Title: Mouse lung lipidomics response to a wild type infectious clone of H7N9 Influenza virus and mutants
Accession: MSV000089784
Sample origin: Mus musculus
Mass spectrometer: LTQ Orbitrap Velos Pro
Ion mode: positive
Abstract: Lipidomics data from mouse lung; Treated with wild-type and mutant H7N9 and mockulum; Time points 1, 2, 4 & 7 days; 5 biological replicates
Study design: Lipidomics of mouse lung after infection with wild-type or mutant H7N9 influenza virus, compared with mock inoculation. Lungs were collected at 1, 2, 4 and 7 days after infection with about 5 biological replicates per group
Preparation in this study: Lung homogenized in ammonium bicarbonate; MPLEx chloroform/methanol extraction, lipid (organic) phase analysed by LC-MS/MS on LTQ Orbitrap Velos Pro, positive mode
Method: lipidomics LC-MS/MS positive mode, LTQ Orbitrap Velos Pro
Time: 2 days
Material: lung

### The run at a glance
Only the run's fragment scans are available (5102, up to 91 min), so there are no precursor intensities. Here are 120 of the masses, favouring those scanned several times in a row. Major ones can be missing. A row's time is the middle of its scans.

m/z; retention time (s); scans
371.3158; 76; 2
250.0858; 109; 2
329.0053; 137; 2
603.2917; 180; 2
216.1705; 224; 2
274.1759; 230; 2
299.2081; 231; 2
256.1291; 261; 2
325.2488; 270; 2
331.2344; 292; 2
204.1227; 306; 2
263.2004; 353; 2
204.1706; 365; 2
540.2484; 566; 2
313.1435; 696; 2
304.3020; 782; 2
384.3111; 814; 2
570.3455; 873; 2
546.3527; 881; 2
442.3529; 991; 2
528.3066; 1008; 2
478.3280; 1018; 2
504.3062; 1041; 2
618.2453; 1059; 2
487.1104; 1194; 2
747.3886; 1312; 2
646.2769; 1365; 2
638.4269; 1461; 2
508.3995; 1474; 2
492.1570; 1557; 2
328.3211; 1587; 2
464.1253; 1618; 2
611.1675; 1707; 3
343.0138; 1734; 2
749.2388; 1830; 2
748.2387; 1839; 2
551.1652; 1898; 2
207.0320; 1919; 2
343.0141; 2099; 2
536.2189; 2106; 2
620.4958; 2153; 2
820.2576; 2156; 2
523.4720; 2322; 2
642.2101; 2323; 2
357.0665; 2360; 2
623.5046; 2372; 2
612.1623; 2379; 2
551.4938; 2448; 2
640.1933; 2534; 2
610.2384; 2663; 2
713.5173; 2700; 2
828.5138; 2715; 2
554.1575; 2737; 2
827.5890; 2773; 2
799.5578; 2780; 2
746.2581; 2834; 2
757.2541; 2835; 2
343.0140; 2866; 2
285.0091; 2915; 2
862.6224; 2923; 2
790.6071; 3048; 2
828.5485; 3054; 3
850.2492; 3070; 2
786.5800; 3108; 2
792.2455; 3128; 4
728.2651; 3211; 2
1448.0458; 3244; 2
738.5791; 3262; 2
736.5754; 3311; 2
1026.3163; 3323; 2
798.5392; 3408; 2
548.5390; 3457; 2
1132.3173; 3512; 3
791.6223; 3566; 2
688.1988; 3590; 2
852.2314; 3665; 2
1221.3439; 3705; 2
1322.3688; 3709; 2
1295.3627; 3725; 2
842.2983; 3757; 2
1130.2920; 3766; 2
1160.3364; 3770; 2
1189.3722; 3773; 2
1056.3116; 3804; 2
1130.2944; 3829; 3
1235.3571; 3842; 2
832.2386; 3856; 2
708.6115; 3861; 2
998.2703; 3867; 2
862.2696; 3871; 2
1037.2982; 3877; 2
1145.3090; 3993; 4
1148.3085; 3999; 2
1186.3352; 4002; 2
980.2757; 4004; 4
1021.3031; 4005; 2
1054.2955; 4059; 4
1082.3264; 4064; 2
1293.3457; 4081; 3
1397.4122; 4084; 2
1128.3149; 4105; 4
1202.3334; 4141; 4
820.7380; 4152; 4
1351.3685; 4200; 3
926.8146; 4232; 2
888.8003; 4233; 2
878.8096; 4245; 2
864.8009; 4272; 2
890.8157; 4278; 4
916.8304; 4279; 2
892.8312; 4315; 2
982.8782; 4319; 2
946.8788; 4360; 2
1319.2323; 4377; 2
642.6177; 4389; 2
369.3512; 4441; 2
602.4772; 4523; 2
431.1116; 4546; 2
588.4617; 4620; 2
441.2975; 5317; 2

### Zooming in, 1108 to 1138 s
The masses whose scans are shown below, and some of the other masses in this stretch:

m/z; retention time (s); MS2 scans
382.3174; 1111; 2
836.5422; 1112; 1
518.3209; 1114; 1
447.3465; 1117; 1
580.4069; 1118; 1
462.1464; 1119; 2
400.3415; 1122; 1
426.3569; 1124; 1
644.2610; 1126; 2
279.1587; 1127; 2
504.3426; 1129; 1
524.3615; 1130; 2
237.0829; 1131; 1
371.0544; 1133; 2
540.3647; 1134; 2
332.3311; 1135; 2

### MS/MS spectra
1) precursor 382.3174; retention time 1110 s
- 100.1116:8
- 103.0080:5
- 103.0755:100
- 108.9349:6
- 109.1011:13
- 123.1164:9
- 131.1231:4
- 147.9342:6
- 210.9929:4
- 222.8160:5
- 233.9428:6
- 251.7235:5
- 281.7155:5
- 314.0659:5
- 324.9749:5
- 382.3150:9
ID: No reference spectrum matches. No confident formula. Fragments with one fitting formula: 123.1164 C9H15+, 109.1011 C8H13+, 103.0755 C5H11O2+, 100.1116 C6H14N+.

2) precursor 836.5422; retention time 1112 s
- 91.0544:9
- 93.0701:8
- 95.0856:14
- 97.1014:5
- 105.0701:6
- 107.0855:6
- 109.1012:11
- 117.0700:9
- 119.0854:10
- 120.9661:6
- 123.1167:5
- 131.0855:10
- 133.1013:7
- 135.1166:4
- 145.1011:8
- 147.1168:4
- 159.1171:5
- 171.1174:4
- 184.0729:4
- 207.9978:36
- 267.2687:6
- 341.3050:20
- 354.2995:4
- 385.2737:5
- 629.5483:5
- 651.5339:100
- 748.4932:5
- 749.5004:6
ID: PS 40:6, C46H78NO10P, [M+H]+; phosphatidylserine by its class-specific fragments.
Peaks: m/z 91.0544 C7H7+; m/z 93.0701 C7H9+; m/z 95.0856 C7H11+; m/z 97.1014 C7H13+; m/z 105.0701 C8H9+; m/z 107.0855 C8H11+; m/z 109.1012 C8H13+; m/z 117.0700 C9H9+; m/z 119.0854 C9H11+; m/z 123.1167 C9H15+; m/z 131.0855 C10H11+; m/z 133.1013 C10H13+; m/z 145.1011 C11H13+; m/z 159.1171 C12H15+; m/z 171.1174 C13H15+; m/z 267.2687 C18H35O+; m/z 341.3050 C21H41O3+; m/z 385.2737 C25H37O3+; m/z 629.5483 C41H73O4+; m/z 748.4932 C42H71NO8P+ (C4H8O2 lost)

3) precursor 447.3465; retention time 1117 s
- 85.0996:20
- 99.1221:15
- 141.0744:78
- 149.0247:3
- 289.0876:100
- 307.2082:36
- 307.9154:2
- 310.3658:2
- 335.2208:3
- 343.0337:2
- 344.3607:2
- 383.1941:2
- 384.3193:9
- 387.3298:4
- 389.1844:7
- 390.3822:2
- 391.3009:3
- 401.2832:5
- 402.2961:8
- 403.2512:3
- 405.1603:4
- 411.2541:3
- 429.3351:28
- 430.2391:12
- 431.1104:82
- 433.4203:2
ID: Ion formula probably C28H47O4+. Much of the strong signal is not assigned to this ion.

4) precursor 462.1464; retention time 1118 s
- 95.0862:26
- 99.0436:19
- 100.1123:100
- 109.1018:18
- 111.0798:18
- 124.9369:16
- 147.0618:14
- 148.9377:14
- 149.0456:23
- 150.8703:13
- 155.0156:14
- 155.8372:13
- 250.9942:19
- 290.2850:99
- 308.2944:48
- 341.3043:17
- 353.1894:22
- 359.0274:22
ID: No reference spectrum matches. No confident formula. Fragments with one fitting formula: 109.1018 C8H13+, 100.1123 C6H14N+, 95.0862 C7H11+.

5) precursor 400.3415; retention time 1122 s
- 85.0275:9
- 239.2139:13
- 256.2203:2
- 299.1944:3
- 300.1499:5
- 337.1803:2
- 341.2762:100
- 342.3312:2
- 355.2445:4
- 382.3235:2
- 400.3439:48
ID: Composition C23H46NO4+; not identified further. A better scan would help confirm this. Much of the strong signal is not assigned to this ion.

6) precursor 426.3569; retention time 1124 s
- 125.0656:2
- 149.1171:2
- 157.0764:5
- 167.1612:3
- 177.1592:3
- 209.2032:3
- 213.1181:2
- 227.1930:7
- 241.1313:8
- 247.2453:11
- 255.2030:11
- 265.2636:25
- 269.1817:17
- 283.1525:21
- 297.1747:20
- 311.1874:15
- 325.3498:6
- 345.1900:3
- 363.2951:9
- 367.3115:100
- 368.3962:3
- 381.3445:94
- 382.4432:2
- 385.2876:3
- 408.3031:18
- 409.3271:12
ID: Ion formula probably C25H48NO4+. A better scan would help confirm this.

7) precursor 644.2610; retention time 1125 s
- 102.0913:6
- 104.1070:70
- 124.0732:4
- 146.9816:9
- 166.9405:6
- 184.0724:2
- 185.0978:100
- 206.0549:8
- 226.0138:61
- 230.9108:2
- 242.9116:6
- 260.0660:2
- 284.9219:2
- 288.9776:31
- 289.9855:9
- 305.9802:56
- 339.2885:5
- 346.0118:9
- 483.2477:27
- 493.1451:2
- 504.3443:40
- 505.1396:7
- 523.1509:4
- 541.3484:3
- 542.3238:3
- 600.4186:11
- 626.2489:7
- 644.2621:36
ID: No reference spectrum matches. No confident formula. Fragments with one fitting formula: 104.1070 C5H14NO+, 102.0913 C5H12NO+. Often a marker: 104.1070 (choline); isomers are possible.

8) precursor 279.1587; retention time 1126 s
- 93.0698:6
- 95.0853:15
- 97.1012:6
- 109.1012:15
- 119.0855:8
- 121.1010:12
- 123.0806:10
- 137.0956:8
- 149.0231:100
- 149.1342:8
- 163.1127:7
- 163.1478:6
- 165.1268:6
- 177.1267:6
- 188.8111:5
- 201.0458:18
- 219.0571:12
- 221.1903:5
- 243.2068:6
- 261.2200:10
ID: Likely formula C16H22O4 ([M+H]+, ion C16H23O4+). Class: Benzene and substituted derivatives.
Peaks: m/z 93.0698 C7H9+ (C9H14O4 lost); m/z 95.0853 C7H11+ (C9H12O4 lost); m/z 97.1012 C7H13+ (C9H10O4 lost); m/z 109.1012 C8H13+ (C8H10O4 lost); m/z 119.0855 C9H11+ (C7H12O4 lost); m/z 121.1010 C9H13+ (C7H10O4 lost); m/z 123.0806 C8H11O+ (C8H12O3 lost); m/z 137.0956 C9H13O+ (C7H10O3 lost); m/z 149.0231 C8H5O3+ (C8H18O lost); m/z 163.1127 C11H15O+ (C5H8O3 lost); m/z 163.1478 C12H19+ (C4H4O4 lost); m/z 165.1268 C11H17O+ (C5H6O3 lost); m/z 177.1267 C12H17O+ (C4H6O3 lost)
Possible structures for C16H22O4 [M+H]+ (probability): Dibutyl phthalate, CCCCOC(=O)c1ccccc1C(=O)OCCCC: 0.09; Octyl hydrogen phthalate, CCCCCCCCOC(=O)c1ccccc1C(=O)O: 0.04; Diisobutyl phthalate, CC(C)COC(=O)c1ccccc1C(=O)OCC(C)C: 0.03; something else: 0.84

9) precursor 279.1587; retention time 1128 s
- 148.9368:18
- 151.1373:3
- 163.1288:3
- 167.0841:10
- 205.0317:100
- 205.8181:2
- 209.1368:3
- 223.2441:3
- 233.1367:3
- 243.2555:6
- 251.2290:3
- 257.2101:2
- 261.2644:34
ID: Composition C16H23O4+; not identified further. A better scan would help confirm this. Much of the strong signal is not assigned to this ion.

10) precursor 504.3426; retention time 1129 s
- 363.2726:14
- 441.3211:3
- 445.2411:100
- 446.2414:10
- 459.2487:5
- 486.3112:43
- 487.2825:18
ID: Ion formula probably C26H51NO6P+. A better scan would help confirm this.

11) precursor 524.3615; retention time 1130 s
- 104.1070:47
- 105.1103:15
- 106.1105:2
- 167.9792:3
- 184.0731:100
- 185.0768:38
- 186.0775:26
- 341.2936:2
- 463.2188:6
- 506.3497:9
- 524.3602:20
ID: Ion formula probably C26H53NO7P+. Class: Glycerophospholipids. What was isolated is the M+2 isotope of that ion.

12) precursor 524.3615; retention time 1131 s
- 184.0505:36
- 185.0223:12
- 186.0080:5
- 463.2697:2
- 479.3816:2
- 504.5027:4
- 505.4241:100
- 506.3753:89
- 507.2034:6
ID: Ion formula probably C26H53NO7P+. What was isolated is the M+2 isotope of that ion.

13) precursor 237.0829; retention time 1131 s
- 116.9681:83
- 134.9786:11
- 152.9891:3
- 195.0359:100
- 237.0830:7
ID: Likely inorganic or metal-containing ion.

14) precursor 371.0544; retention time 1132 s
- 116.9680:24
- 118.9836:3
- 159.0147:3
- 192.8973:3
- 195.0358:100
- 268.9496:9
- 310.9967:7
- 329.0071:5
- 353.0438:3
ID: Likely metal adduct ion.

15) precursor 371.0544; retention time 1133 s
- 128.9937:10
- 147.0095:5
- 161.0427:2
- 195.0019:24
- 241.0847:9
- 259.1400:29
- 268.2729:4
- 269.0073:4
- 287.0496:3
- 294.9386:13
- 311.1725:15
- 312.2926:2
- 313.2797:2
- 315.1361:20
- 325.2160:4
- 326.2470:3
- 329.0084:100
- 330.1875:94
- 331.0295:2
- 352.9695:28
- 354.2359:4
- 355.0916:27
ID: Likely metal adduct ion. A better scan would help confirm this.

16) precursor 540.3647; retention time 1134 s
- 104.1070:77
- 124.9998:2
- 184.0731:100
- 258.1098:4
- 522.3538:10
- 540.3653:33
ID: Likely formula C26H54NO8P ([M+H]+, ion C26H55NO8P+). Class: Glycerophospholipids.
Peaks: m/z 104.1070 C5H14NO+; m/z 184.0731 C5H15NO4P+; m/z 522.3538 C26H53NO7P+ (H2O lost); m/z 540.3653 C26H55NO8P+ precursor

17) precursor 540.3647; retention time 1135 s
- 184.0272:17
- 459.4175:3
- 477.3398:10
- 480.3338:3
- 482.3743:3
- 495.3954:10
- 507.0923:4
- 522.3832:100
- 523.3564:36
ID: Composition C26H55NO8P+; not identified further. A better scan would help confirm this. Much of the strong signal is not assigned to this ion.

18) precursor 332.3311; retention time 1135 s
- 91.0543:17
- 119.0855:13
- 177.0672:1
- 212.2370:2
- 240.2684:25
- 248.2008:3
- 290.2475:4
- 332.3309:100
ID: Benzyl-dimethyl-tetradecylammonium, CCCCCCCCCCCCCC[N+](C)(C)Cc1ccccc1 or a close isomer (C23H42N, [M]+). Class: Benzene and substituted derivatives.
Peaks: m/z 91.0543 C7H7+; m/z 119.0855 C9H11+; m/z 212.2370 C14H30N+ (C9H12 lost); m/z 240.2684 C16H34N+ (C7H8 lost); m/z 332.3309 C23H42N+ precursor

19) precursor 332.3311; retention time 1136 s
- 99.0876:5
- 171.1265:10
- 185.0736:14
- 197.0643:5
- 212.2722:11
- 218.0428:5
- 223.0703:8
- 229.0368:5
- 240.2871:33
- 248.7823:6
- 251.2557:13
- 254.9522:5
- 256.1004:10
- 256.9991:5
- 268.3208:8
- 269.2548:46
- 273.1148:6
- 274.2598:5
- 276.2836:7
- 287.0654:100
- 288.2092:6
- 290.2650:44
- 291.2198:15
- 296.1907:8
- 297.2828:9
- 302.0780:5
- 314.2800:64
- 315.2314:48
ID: Composition C23H42N+; not identified further. A better scan would help confirm this. Much of the strong signal is not assigned to this ion.

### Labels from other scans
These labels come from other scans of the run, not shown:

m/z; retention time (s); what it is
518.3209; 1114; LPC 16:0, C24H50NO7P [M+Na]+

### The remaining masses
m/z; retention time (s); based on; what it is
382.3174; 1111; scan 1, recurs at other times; unknown (perhaps background, or a peak's tail)
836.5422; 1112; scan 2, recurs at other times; PS 40:6, C46H78NO10P [M+H]+ (perhaps background, or a peak's tail)
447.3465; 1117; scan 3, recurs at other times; tentatively C28H47O4+ (the spectrum may be mixed) (perhaps background, or a peak's tail)
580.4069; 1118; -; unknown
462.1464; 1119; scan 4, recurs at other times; unknown (perhaps background, or a peak's tail)
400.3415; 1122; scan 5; probably C23H46NO4+ (the spectrum may be mixed)
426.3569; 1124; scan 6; tentatively C25H48NO4+
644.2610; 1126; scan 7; unknown
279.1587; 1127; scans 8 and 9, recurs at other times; probably C16H22O4 [M+H]+ (perhaps background, or a peak's tail)
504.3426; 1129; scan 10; tentatively C26H51NO6P+
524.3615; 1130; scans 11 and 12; perhaps an isotope peak of C26H53NO7P+
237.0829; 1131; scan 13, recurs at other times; probably an inorganic or metal-containing ion (perhaps background, or a peak's tail)
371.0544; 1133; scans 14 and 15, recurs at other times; probably a metal adduct ion (perhaps background, or a peak's tail)
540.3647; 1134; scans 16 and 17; probably C26H54NO8P [M+H]+
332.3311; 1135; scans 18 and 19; Benzyl-dimethyl-tetradecylammonium or an isomer, C23H42N [M]+, usually a lab contaminant